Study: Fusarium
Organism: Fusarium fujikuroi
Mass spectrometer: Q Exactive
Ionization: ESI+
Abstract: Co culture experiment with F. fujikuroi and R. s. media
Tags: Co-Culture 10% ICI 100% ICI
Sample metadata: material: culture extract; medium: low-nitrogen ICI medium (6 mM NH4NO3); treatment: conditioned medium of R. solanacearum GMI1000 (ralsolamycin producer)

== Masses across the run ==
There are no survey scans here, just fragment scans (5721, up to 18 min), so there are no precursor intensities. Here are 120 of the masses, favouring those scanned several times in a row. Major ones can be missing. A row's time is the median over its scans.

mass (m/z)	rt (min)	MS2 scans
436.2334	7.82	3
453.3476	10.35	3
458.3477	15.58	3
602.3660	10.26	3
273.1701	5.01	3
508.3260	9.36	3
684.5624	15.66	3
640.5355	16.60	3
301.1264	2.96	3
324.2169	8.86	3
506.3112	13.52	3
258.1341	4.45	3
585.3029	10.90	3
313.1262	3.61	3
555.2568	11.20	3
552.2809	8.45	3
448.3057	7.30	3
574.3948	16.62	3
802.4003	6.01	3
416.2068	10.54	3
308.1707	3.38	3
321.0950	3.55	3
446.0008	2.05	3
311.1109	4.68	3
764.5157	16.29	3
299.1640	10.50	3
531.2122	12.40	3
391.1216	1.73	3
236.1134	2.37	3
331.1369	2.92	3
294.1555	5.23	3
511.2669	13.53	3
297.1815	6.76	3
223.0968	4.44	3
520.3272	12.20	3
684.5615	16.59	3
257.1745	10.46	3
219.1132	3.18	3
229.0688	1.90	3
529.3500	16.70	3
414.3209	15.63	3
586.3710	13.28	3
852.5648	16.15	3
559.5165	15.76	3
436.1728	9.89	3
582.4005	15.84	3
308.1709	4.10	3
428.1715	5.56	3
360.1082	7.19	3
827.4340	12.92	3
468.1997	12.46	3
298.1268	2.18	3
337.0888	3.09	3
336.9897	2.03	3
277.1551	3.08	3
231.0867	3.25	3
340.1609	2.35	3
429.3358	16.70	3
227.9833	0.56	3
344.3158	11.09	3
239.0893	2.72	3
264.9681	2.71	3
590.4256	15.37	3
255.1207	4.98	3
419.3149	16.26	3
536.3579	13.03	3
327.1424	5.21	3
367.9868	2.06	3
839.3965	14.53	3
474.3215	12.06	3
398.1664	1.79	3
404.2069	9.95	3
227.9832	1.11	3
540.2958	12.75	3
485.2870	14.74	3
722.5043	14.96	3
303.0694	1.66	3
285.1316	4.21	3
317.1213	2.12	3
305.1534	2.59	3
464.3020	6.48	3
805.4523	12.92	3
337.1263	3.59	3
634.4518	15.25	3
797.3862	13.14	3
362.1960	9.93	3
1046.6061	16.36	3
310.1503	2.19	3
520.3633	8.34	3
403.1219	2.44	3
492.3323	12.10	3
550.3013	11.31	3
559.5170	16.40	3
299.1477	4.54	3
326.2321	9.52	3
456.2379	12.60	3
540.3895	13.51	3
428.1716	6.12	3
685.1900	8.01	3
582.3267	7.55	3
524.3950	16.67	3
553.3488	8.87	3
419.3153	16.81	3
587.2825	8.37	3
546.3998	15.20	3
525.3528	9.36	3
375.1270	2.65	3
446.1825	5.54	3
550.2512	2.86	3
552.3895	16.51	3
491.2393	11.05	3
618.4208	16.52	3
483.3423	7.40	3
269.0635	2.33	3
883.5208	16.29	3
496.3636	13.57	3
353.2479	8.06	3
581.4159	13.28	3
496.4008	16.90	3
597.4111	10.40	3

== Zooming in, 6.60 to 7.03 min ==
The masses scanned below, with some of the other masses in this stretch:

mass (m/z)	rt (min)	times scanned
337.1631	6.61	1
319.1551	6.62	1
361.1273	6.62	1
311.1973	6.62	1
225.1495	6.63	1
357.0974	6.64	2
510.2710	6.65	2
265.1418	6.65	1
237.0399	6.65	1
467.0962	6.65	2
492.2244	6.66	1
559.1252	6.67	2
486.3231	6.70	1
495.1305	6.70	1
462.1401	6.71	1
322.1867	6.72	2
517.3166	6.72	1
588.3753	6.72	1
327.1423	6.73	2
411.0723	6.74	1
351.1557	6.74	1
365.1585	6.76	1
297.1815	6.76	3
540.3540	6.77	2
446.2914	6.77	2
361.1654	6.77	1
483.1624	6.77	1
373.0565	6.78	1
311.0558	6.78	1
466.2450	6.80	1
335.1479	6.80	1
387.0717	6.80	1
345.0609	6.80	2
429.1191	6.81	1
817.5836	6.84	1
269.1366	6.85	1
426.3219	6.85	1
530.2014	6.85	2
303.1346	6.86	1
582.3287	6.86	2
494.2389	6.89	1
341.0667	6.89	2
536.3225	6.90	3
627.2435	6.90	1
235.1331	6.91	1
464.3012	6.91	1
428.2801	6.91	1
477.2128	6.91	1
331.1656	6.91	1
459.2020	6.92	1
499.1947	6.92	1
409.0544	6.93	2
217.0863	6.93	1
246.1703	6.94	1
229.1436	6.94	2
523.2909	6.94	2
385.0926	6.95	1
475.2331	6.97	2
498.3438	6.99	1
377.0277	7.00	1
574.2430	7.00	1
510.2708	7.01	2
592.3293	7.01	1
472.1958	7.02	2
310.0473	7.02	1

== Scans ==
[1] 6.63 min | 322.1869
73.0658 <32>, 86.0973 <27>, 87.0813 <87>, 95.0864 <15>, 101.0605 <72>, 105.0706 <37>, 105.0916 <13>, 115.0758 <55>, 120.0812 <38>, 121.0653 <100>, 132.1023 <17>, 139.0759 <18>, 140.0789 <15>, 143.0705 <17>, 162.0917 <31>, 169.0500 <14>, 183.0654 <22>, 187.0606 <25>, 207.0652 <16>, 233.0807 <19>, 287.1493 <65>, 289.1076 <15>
Best ion formula, uncertain: C14H28NO7+. A better scan would help confirm this. Confidence 0.70.
Fragment ions: 73.0658: C4H9O+ | 87.0813: C5H11O+ | 95.0864: C7H11+ | 101.0605: C5H9O2+ | 105.0706: C8H9+ | 105.0916: C5H13O2+ | 115.0758: C6H11O2+ | 121.0653: C8H9O+ | 139.0759: C8H11O2+ | 143.0705: C7H11O3+ | 162.0917: C10H12NO+ | 169.0500: C8H9O4+ | 287.1493: C14H23O6+ (H2O + NH3 lost)

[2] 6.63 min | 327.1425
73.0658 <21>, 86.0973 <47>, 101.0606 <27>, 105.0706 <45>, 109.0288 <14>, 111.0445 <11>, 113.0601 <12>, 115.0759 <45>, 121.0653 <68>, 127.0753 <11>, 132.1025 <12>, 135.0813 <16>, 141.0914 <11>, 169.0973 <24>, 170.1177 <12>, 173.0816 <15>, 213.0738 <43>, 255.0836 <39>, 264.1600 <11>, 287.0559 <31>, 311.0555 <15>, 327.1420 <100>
Fragments with one fitting formula: 141.0914 C8H13O2+, 135.0813 C9H11O+, 132.1025 C6H14NO2+, 121.0653 C8H9O+, 115.0759 C6H11O2+, 113.0601 C6H9O2+, 111.0445 C6H7O2+, 109.0288 C6H5O2+, 105.0706 C8H9+, 101.0606 C5H9O2+, 86.0973 C5H12N+, 73.0658 C4H9O+.

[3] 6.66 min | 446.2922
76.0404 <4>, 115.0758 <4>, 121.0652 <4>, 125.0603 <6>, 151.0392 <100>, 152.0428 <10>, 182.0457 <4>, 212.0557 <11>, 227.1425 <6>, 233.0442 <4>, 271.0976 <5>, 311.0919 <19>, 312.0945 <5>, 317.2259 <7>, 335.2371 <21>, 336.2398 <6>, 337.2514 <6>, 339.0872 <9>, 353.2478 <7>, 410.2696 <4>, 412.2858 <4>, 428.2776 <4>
Best ion formula, uncertain: C26H40NO5+. Another ion of the same compound would help confirm this. Confidence 0.58.
Fragment ions: 76.0404: C2H6NO2+ | 125.0603: C7H9O2+ | 151.0392: C8H7O3+ | 182.0457: C8H8NO4+ | 212.0557: C9H10NO5+ | 233.0442: C12H9O5+ | 317.2259: C24H29+ | 335.2371: C24H31O+ | 353.2478: C24H33O2+ (C2H7NO3 lost) | 410.2696: C26H36NO3+ (2 H2O lost)

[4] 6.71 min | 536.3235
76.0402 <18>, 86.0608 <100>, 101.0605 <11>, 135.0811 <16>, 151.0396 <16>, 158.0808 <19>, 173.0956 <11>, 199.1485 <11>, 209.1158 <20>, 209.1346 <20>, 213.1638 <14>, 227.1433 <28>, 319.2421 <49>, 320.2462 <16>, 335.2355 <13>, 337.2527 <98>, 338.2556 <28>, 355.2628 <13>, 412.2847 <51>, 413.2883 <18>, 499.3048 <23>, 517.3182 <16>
Fragments with one fitting formula: 135.0811 C9H11O+, 101.0605 C5H9O2+, 86.0608 C4H8NO+, 76.0402 C2H6NO2+.

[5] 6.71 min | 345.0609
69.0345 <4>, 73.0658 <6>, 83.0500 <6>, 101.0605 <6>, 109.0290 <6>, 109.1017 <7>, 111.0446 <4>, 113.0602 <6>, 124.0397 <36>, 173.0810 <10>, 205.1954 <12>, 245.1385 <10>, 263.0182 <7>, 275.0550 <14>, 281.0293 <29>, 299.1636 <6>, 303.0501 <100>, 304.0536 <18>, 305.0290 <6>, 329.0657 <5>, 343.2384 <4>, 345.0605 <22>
Fragments with one fitting formula: 124.0397 C6H6NO2+, 113.0602 C6H9O2+, 109.1017 C8H13+, 109.0290 C6H5O2+, 101.0605 C5H9O2+, 83.0500 C5H7O+, 73.0658 C4H9O+.

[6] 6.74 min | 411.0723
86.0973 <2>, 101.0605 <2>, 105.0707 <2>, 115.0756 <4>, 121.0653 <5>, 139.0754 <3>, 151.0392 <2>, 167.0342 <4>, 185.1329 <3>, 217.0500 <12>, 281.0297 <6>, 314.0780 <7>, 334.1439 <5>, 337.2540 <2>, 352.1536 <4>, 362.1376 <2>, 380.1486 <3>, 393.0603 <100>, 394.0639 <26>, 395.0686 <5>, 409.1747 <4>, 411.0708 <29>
Ranked ion formulas (unconfirmed): C18H15F3N2O4P+ 0.52; C21H15O9+ 0.46. If right, neutral C18H14F3N2O4P, [M+H]+. Assuming C18H15F3N2O4P+: fragments: 393.0603 C18H13F3N2O3P+, 121.0653 C8H9O+.

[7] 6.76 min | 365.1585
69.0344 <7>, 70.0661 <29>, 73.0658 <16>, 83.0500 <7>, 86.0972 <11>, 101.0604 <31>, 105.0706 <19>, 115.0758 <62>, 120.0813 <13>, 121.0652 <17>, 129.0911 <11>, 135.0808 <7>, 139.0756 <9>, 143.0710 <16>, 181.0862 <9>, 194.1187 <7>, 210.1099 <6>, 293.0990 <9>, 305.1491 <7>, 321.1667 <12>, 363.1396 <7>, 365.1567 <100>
Fragments with one fitting formula: 143.0710 C7H11O3+, 135.0808 C9H11O+, 121.0652 C8H9O+, 120.0813 C8H10N+, 115.0758 C6H11O2+, 105.0706 C8H9+, 101.0604 C5H9O2+, 86.0972 C5H12N+, 83.0500 C5H7O+, 70.0661 C4H8N+, 69.0344 C4H5O+.

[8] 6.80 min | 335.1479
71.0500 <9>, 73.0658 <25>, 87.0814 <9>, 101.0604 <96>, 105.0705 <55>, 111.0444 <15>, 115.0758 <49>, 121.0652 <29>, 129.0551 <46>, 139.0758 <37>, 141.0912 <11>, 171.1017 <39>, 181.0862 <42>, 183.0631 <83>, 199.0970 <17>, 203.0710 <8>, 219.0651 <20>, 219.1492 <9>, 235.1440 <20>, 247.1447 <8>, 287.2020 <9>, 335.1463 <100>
Fragments with one fitting formula: 129.0551 C6H9O3+, 121.0652 C8H9O+, 115.0758 C6H11O2+, 111.0444 C6H7O2+, 105.0705 C8H9+, 101.0604 C5H9O2+, 87.0814 C5H11O+, 73.0658 C4H9O+, 71.0500 C4H7O+.

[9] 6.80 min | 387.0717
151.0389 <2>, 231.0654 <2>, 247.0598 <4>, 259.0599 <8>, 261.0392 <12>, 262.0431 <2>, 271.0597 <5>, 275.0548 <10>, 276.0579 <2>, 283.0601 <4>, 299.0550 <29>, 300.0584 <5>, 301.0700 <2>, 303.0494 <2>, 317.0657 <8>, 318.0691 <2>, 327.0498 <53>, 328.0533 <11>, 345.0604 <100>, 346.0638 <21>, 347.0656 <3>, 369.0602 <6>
Best ion formula, uncertain: C19H15O9+. Confidence 0.86.
Fragment ions: 259.0599: C14H11O5+ | 261.0392: C13H9O6+ | 271.0597: C15H11O5+ | 275.0548: C14H11O6+ | 283.0601: C16H11O5+ | 299.0550: C16H11O6+ (C3H4O3 lost) | 317.0657: C16H13O7+ (C3H2O2 lost) | 327.0498: C17H11O7+ (C2H4O2 lost) | 345.0604: C17H13O8+ (C2H2O lost) | 369.0602: C19H13O8+ (H2O lost)

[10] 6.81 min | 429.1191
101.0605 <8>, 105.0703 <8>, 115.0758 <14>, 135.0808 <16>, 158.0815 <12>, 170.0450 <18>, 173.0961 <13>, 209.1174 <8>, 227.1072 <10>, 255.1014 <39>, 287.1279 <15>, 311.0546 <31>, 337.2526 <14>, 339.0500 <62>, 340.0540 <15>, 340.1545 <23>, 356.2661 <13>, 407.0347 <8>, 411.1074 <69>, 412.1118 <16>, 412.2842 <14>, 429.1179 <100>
Fragments with one fitting formula: 135.0808 C9H11O+, 115.0758 C6H11O2+, 105.0703 C8H9+, 101.0605 C5H9O2+. Ranked ion formulas (unconfirmed): C20H21ClF3N2O3+ 0.27.

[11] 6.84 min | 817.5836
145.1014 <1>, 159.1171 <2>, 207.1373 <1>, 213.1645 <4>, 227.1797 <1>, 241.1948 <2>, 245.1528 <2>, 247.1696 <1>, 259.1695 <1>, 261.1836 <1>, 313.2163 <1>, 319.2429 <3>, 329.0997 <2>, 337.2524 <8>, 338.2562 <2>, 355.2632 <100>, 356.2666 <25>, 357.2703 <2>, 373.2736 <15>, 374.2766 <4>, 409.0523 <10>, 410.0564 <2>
The ion is C48H81O10+. Confidence 1.00. Class: Steroids and steroid derivatives.
Fragment ions: 337.2524: C24H33O+ | 355.2632: C24H35O2+ | 373.2736: C24H37O3+

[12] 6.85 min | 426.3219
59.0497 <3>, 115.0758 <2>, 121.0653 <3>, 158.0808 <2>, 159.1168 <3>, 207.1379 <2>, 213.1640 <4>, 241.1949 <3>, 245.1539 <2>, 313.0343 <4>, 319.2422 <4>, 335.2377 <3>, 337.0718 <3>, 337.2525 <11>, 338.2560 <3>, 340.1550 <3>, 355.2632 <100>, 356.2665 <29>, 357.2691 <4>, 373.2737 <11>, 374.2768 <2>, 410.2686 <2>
[M+NH4]+ of C24H40O5: cholic acid, CC(CCC(=O)O)C1CCC2C3C(O)CC4CC(O)CCC4(C)C3CC(O)C12C, or an isomer much like it. Confidence 0.97. Class: Steroids and steroid derivatives.
Fragment ions: 213.1640: C16H21+ | 337.2525: C24H33O+ | 355.2632: C24H35O2+ | 373.2737: C24H37O3+ (2 H2O + NH3 lost)
Possible structures for C24H40O5 [M+NH4]+ (probability): cholic acid, CC(CCC(=O)O)C1CCC2C3C(O)CC4CC(O)CCC4(C)C3CC(O)C12C 0.44 | Muricholic acid, CC(CCC(=O)O)C1CCC2C3C(O)C(O)C4CC(O)CCC4(C)C3CCC12C 0.10 | CC(CCC(=O)O)C1C(O)CC2C3C(O)CC4CCCCC4(C)C3CC(O)C21C 0.07 | CC(CCC(=O)O)C1CC(O)C2C3CCC4CC(O)CCC4(C)C3C(O)CC12C 0.05 | 1,3,12-Trihydroxycholan-24-oic acid, CC(CCC(=O)O)C1CCC2C3CCC4CC(O)CC(O)C4(C)C3CC(O)C12C 0.04 | none of these 0.30

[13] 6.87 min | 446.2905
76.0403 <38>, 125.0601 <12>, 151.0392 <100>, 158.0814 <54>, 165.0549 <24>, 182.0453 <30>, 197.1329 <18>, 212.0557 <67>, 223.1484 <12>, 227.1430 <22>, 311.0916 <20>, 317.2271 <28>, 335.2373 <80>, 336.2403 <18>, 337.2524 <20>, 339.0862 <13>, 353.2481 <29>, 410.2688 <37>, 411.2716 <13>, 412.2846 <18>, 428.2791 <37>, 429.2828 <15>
Best ion formula, uncertain: C26H40NO5+. Another ion of the same compound would help confirm this. Confidence 0.86.
Fragment ions: 76.0403: C2H6NO2+ | 125.0601: C7H9O2+ | 151.0392: C8H7O3+ | 158.0814: C7H12NO3+ | 165.0549: C9H9O3+ | 182.0453: C8H8NO4+ | 197.1329: C15H17+ | 212.0557: C9H10NO5+ | 223.1484: C17H19+ | 227.1430: C16H19O+ | 317.2271: C24H29+ | 335.2373: C24H31O+ | 337.2524: C24H33O+ | 353.2481: C24H33O2+ (C2H7NO3 lost) | 410.2688: C26H36NO3+ (2 H2O lost) | 428.2791: C26H38NO4+ (H2O lost)

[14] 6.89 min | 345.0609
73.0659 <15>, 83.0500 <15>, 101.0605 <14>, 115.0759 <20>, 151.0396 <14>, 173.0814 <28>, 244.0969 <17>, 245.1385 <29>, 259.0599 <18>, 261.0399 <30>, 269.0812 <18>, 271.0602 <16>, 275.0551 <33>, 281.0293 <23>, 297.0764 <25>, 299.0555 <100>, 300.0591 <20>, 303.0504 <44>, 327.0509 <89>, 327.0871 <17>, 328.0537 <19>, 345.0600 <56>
Level 4: C17H13O8+.
Fragment ions: 83.0500: C5H7O+ | 151.0396: C8H7O3+ | 259.0599: C14H11O5+ (C3H2O3 lost) | 261.0399: C13H9O6+ (C4H4O2 lost) | 271.0602: C15H11O5+ (C2H2O3 lost) | 275.0551: C14H11O6+ (C3H2O2 lost) | 281.0293: C12H9O8+ (C5H4 lost) | 299.0555: C16H11O6+ (CH2O2 lost) | 303.0504: C15H11O7+ (C2H2O lost) | 327.0509: C17H11O7+ (H2O lost) | 345.0600: C17H13O8+ (precursor)

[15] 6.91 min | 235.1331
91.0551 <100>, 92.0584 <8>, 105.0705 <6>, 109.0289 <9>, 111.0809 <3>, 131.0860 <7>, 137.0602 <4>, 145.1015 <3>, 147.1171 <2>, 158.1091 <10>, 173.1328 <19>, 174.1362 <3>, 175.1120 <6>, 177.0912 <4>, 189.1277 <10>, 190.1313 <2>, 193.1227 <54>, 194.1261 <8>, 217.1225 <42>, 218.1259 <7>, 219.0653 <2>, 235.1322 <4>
The ion is C14H19O3+. Confidence 1.00.
Fragment ions: 91.0551: C7H7+ | 105.0705: C8H9+ | 109.0289: C6H5O2+ | 131.0860: C10H11+ | 137.0602: C8H9O2+ (C6H10O lost) | 158.1091: C12H14+• | 173.1328: C13H17+ (CH2O3 lost) | 175.1120: C12H15O+ (C2H4O2 lost) | 177.0912: C11H13O2+ (C3H6O lost) | 189.1277: C13H17O+ (CH2O2 lost) | 193.1227: C12H17O2+ (C2H2O lost) | 217.1225: C14H17O2+ (H2O lost) | 235.1322: C14H19O3+ (precursor)

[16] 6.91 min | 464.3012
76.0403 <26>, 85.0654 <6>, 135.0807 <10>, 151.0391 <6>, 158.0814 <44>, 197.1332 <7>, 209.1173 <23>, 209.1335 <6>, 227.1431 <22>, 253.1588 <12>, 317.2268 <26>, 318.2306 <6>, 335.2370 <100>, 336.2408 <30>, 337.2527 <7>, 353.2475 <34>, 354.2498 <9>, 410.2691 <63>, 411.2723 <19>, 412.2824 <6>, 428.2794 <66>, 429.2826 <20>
Ion C26H42NO6+, likely [M+H]+ of C26H41NO6; structure open. Confidence 0.91. Class: Steroids and steroid derivatives.
Fragment ions: 76.0403: C2H6NO2+ | 85.0654: C5H9O+ | 135.0807: C9H11O+ | 151.0391: C8H7O3+ | 158.0814: C7H12NO3+ | 197.1332: C15H17+ | 209.1173: C12H17O3+ | 209.1335: C16H17+ | 227.1431: C16H19O+ | 253.1588: C18H21O+ | 317.2268: C24H29+ | 335.2370: C24H31O+ | 337.2527: C24H33O+ | 353.2475: C24H33O2+ | 410.2691: C26H36NO3+ (3 H2O lost) | 428.2794: C26H38NO4+ (2 H2O lost)
Possible structures for C26H41NO6 [M+H]+ (probability): 7-oxo-glycodeoxycholate, CC(CCC(=O)NCC(=O)O)C1CCC2C3C(=O)CC4CC(O)CCC4(C)C3CC(O)C12C 0.51 | none of these 0.49

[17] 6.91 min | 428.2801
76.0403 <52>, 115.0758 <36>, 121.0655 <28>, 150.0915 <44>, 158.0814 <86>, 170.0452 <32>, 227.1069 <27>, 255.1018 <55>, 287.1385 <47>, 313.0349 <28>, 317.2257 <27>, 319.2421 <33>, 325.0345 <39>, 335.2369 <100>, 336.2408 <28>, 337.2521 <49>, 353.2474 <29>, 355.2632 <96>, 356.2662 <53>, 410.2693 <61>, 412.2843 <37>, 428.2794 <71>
Best ion formula, uncertain: C26H38NO4+. Confidence 0.84. Class: Steroids and steroid derivatives.
Fragment ions: 76.0403: C2H6NO2+ | 115.0758: C6H11O2+ | 121.0655: C8H9O+ | 150.0915: C9H12NO+ | 158.0814: C7H12NO3+ | 170.0452: C7H8NO4+ | 227.1069: C15H15O2+ | 255.1018: C16H15O3+ | 317.2257: C24H29+ | 319.2421: C24H31+ | 335.2369: C24H31O+ (C2H7NO3 lost) | 337.2521: C24H33O+ (C2H5NO3 lost) | 353.2474: C24H33O2+ (C2H5NO2 lost) | 355.2632: C24H35O2+ (C2H3NO2 lost) | 410.2693: C26H36NO3+ (H2O lost) | 428.2794: C26H38NO4+ (precursor)

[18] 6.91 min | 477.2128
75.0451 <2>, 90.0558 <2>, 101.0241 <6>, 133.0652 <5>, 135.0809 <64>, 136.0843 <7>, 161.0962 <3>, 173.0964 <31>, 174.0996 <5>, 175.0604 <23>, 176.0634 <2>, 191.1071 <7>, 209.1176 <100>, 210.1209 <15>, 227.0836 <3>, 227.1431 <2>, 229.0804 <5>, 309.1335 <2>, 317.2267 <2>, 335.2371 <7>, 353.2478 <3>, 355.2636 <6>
Ion C25H33O9+, likely [M+H]+ of C25H32O9; structure open. Confidence 0.94. Class: Benzene and substituted derivatives.
Fragment ions: 101.0241: C4H5O3+ | 133.0652: C9H9O+ | 135.0809: C9H11O+ | 173.0964: C12H13O+ | 175.0604: C7H11O5+ | 191.1071: C12H15O2+ | 209.1176: C12H17O3+
Possible structures for C25H32O9 [M+H]+ (probability): CC(C)(c1ccc(OCC(O)CO)cc1)c1ccc(OCC(O)COC(=O)CCC(=O)O)cc1 (in silico) 0.16 | none of these 0.84

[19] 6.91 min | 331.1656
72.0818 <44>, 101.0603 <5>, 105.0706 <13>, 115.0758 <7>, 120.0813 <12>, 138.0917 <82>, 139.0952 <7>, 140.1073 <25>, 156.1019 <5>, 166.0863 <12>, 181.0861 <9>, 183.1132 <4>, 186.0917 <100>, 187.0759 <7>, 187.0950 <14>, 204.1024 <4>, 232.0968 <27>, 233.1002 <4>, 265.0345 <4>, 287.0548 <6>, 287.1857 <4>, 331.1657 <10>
The ion is C18H23N2O4+. Confidence 1.00. Class: Carboxylic acids and derivatives.
Fragment ions: 72.0818: C4H10N+ | 101.0603: C5H9O2+ | 105.0706: C8H9+ | 115.0758: C6H11O2+ | 120.0813: C8H10N+ | 138.0917: C8H12NO+ | 140.1073: C8H14NO+ | 156.1019: C8H14NO2+ | 166.0863: C9H12NO2+ | 181.0861: C10H13O3+ | 183.1132: C9H15N2O2+ | 186.0917: C12H12NO+ | 187.0759: C12H11O2+ | 232.0968: C13H14NO3+ (C5H9NO lost) | 331.1657: C18H23N2O4+ (precursor)

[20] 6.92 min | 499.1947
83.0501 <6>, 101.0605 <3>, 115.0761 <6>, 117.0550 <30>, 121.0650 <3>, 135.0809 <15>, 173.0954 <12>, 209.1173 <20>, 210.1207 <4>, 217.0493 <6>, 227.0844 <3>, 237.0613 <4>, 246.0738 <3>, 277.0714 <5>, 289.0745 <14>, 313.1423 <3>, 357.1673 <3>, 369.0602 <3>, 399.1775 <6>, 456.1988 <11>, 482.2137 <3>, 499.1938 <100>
Elutes with scan 18, and the two masses fit one molecule, C25H32O9, as [M+H]+ there and [M+Na]+ here. That would make the ion C25H32NaO9+.
Fragment ions: 83.0501: C5H7O+ | 101.0605: C5H9O2+ | 115.0761: C6H11O2+ | 117.0550: C5H9O3+ | 121.0650: C8H9O+ | 135.0809: C9H11O+ | 209.1173: C12H17O3+ | 217.0493: C12H9O4+ | 237.0613: C8H13O8+ | 246.0738: C10H14O7+• | 277.0714: C14H13O6+ | 313.1423: C17H22NaO4+ | 357.1673: C19H26NaO5+ | 369.0602: C17H14NaO8+ | 399.1775: C21H28NaO6+ | 499.1938: C25H32NaO9+ (precursor)

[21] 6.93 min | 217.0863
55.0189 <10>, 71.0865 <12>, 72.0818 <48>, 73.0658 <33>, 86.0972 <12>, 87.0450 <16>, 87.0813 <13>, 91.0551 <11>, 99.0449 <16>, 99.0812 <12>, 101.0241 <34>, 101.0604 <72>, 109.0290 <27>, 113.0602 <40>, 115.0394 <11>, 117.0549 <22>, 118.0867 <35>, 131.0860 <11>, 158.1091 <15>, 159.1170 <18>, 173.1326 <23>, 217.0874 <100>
Mass differences fit C3H2O3 to 131.0860. Fragments with one fitting formula: 131.0860 C10H11+, 109.0290 C6H5O2+, 99.0449 C5H7O2+, 91.0551 C7H7+, 87.0813 C5H11O+, 87.0450 C4H7O2+, 86.0972 C5H12N+, 73.0658 C4H9O+, 71.0865 C5H11+.

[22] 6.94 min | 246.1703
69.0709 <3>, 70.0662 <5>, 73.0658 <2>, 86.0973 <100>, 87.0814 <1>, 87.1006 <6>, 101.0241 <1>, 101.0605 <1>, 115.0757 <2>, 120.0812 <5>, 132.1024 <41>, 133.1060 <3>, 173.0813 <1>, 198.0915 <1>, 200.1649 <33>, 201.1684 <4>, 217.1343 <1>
The ion is C12H24NO4+. Confidence 1.00. Class: Carboxylic acids and derivatives.
Fragment ions: 70.0662: C4H8N+ | 86.0973: C5H12N+ | 120.0812: C8H10N+ | 132.1024: C6H14NO2+ | 200.1649: C11H22NO2+ (CH2O2 lost)

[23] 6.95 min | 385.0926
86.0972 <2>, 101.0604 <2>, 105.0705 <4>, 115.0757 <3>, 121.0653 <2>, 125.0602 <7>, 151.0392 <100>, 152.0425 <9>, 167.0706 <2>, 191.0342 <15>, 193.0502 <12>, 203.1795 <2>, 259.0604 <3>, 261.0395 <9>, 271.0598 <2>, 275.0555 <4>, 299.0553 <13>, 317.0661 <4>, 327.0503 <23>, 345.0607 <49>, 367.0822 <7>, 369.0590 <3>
Ion C20H17O8+, likely [M+H]+ of C20H16O8; structure open. Confidence 0.95. Class: Benzene and substituted derivatives.
Fragment ions: 125.0602: C7H9O2+ | 151.0392: C8H7O3+ | 191.0342: C10H7O4+ | 193.0502: C10H9O4+ | 261.0395: C13H9O6+ | 299.0553: C16H11O6+ (C4H6O2 lost) | 317.0661: C16H13O7+ (C4H4O lost) | 327.0503: C17H11O7+ (C3H6O lost) | 345.0607: C17H13O8+ (C3H4 lost) | 367.0822: C20H15O7+ (H2O lost)
Possible structures for C20H16O8 [M+H]+ (probability): SEK 15, Cc1cc(O)cc(O)c1C(=O)c1c(O)cc(O)cc1Cc1cc(O)cc(=O)o1 0.18 | none of these 0.82

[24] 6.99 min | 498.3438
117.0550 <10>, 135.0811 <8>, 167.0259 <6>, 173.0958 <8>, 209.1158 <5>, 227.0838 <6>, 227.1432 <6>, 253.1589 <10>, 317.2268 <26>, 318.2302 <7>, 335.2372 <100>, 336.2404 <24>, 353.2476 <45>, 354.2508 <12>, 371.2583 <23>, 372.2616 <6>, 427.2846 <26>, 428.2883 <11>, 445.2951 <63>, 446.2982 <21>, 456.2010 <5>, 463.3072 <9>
Ion C27H48NO7+, likely [M+NH4]+ of C27H44O7; structure open. Confidence 0.93. Class: Steroids and steroid derivatives.
Fragment ions: 117.0550: C5H9O3+ | 135.0811: C9H11O+ | 173.0958: C12H13O+ | 227.1432: C16H19O+ | 253.1589: C18H21O+ | 335.2372: C24H31O+ | 353.2476: C24H33O2+ | 371.2583: C24H35O3+ | 427.2846: C27H39O4+ | 445.2951: C27H41O5+ (2 H2O + NH3 lost) | 463.3072: C27H43O6+ (H2O + NH3 lost)
Possible structures for C27H44O7 [M+NH4]+ (probability): CC(CCC(=O)OCC(O)CO)C1CCC2C3C(=O)CC4CC(O)CCC4(C)C3CC(O)C12C (in silico) 0.20 | none of these 0.80

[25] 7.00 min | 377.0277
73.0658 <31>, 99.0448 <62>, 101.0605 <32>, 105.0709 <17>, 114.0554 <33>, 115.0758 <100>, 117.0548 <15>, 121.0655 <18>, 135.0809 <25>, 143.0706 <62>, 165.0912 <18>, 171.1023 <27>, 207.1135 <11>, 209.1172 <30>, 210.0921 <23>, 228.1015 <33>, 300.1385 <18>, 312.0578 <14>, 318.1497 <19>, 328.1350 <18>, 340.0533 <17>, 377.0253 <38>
Fragments with one fitting formula: 171.1023 C9H15O3+, 143.0706 C7H11O3+, 135.0809 C9H11O+, 121.0655 C8H9O+, 117.0548 C5H9O3+, 115.0758 C6H11O2+, 114.0554 C5H8NO2+, 105.0709 C8H9+, 101.0605 C5H9O2+, 99.0448 C5H7O2+, 73.0658 C4H9O+.

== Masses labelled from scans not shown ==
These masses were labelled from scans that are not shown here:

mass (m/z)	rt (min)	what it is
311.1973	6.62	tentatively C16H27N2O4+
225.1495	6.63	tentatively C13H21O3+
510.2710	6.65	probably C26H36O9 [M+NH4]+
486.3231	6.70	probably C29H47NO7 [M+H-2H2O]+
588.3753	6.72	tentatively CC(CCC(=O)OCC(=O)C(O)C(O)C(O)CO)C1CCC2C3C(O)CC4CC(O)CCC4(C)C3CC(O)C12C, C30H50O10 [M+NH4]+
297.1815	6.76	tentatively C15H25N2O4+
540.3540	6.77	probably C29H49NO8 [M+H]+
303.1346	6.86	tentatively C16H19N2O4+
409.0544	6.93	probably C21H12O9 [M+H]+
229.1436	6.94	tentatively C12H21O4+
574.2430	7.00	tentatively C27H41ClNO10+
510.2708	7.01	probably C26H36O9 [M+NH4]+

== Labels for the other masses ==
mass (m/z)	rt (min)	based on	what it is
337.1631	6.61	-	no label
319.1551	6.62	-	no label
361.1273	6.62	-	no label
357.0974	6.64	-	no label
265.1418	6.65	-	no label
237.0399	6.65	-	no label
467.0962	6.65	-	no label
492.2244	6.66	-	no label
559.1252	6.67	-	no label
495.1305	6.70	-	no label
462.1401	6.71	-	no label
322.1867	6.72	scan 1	tentatively C14H28NO7+
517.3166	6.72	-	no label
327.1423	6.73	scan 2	no label
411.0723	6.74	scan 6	no label
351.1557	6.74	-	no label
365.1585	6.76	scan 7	no label
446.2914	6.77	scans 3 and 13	tentatively C26H40NO5+
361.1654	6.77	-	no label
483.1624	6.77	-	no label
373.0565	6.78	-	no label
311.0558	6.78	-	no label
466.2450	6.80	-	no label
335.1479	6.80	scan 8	no label
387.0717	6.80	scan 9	tentatively C19H15O9+
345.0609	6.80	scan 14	C17H13O8+
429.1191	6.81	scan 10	no label
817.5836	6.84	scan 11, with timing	probably [2M+H]+ of the molecule that gives 426.3219 (cholic acid or an isomer)
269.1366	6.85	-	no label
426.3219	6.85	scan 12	cholic acid or an isomer, C24H40O5 [M+NH4]+
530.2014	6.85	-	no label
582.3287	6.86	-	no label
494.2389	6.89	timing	probably [M+NH4]+ of the molecule that gives 477.2128 (C25H32O9)
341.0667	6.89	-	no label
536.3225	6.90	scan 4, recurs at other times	no label (perhaps background, or a peak's tail)
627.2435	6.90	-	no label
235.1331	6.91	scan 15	C14H19O3+
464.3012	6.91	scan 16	probably C26H41NO6 [M+H]+
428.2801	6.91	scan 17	tentatively C26H38NO4+
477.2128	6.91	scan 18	probably C25H32O9 [M+H]+
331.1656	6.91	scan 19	C18H23N2O4+
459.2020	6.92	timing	probably [M+H-H2O]+ of the molecule that gives 477.2128 (C25H32O9)
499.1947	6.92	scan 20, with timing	probably [M+Na]+ of the molecule that gives 477.2128 (C25H32O9)
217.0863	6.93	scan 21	no label
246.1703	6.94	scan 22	C12H24NO4+
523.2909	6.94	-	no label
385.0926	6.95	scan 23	probably C20H16O8 [M+H]+
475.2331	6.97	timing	probably [M+H-H2O]+ of the molecule that gives 510.2708 (C26H36O9)
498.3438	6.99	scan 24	probably C27H44O7 [M+NH4]+
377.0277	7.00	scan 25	no label
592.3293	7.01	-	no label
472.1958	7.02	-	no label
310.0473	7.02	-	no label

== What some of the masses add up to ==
- At 6.85 min, 2 masses probably come from one molecule, cholic acid or an isomer (C24H40O5): 426.3219 [M+NH4]+ and 817.5836 [2M+H]+.
- At 6.91 min, 4 masses probably come from one molecule, C25H32O9: 477.2128 [M+H]+, 499.1947 [M+Na]+, 494.2389 [M+NH4]+ and 459.2020 [M+H-H2O]+.
- At 7.01 min, 2 masses probably come from one molecule, C26H36O9: 510.2708 [M+NH4]+ and 475.2331 [M+H-H2O]+.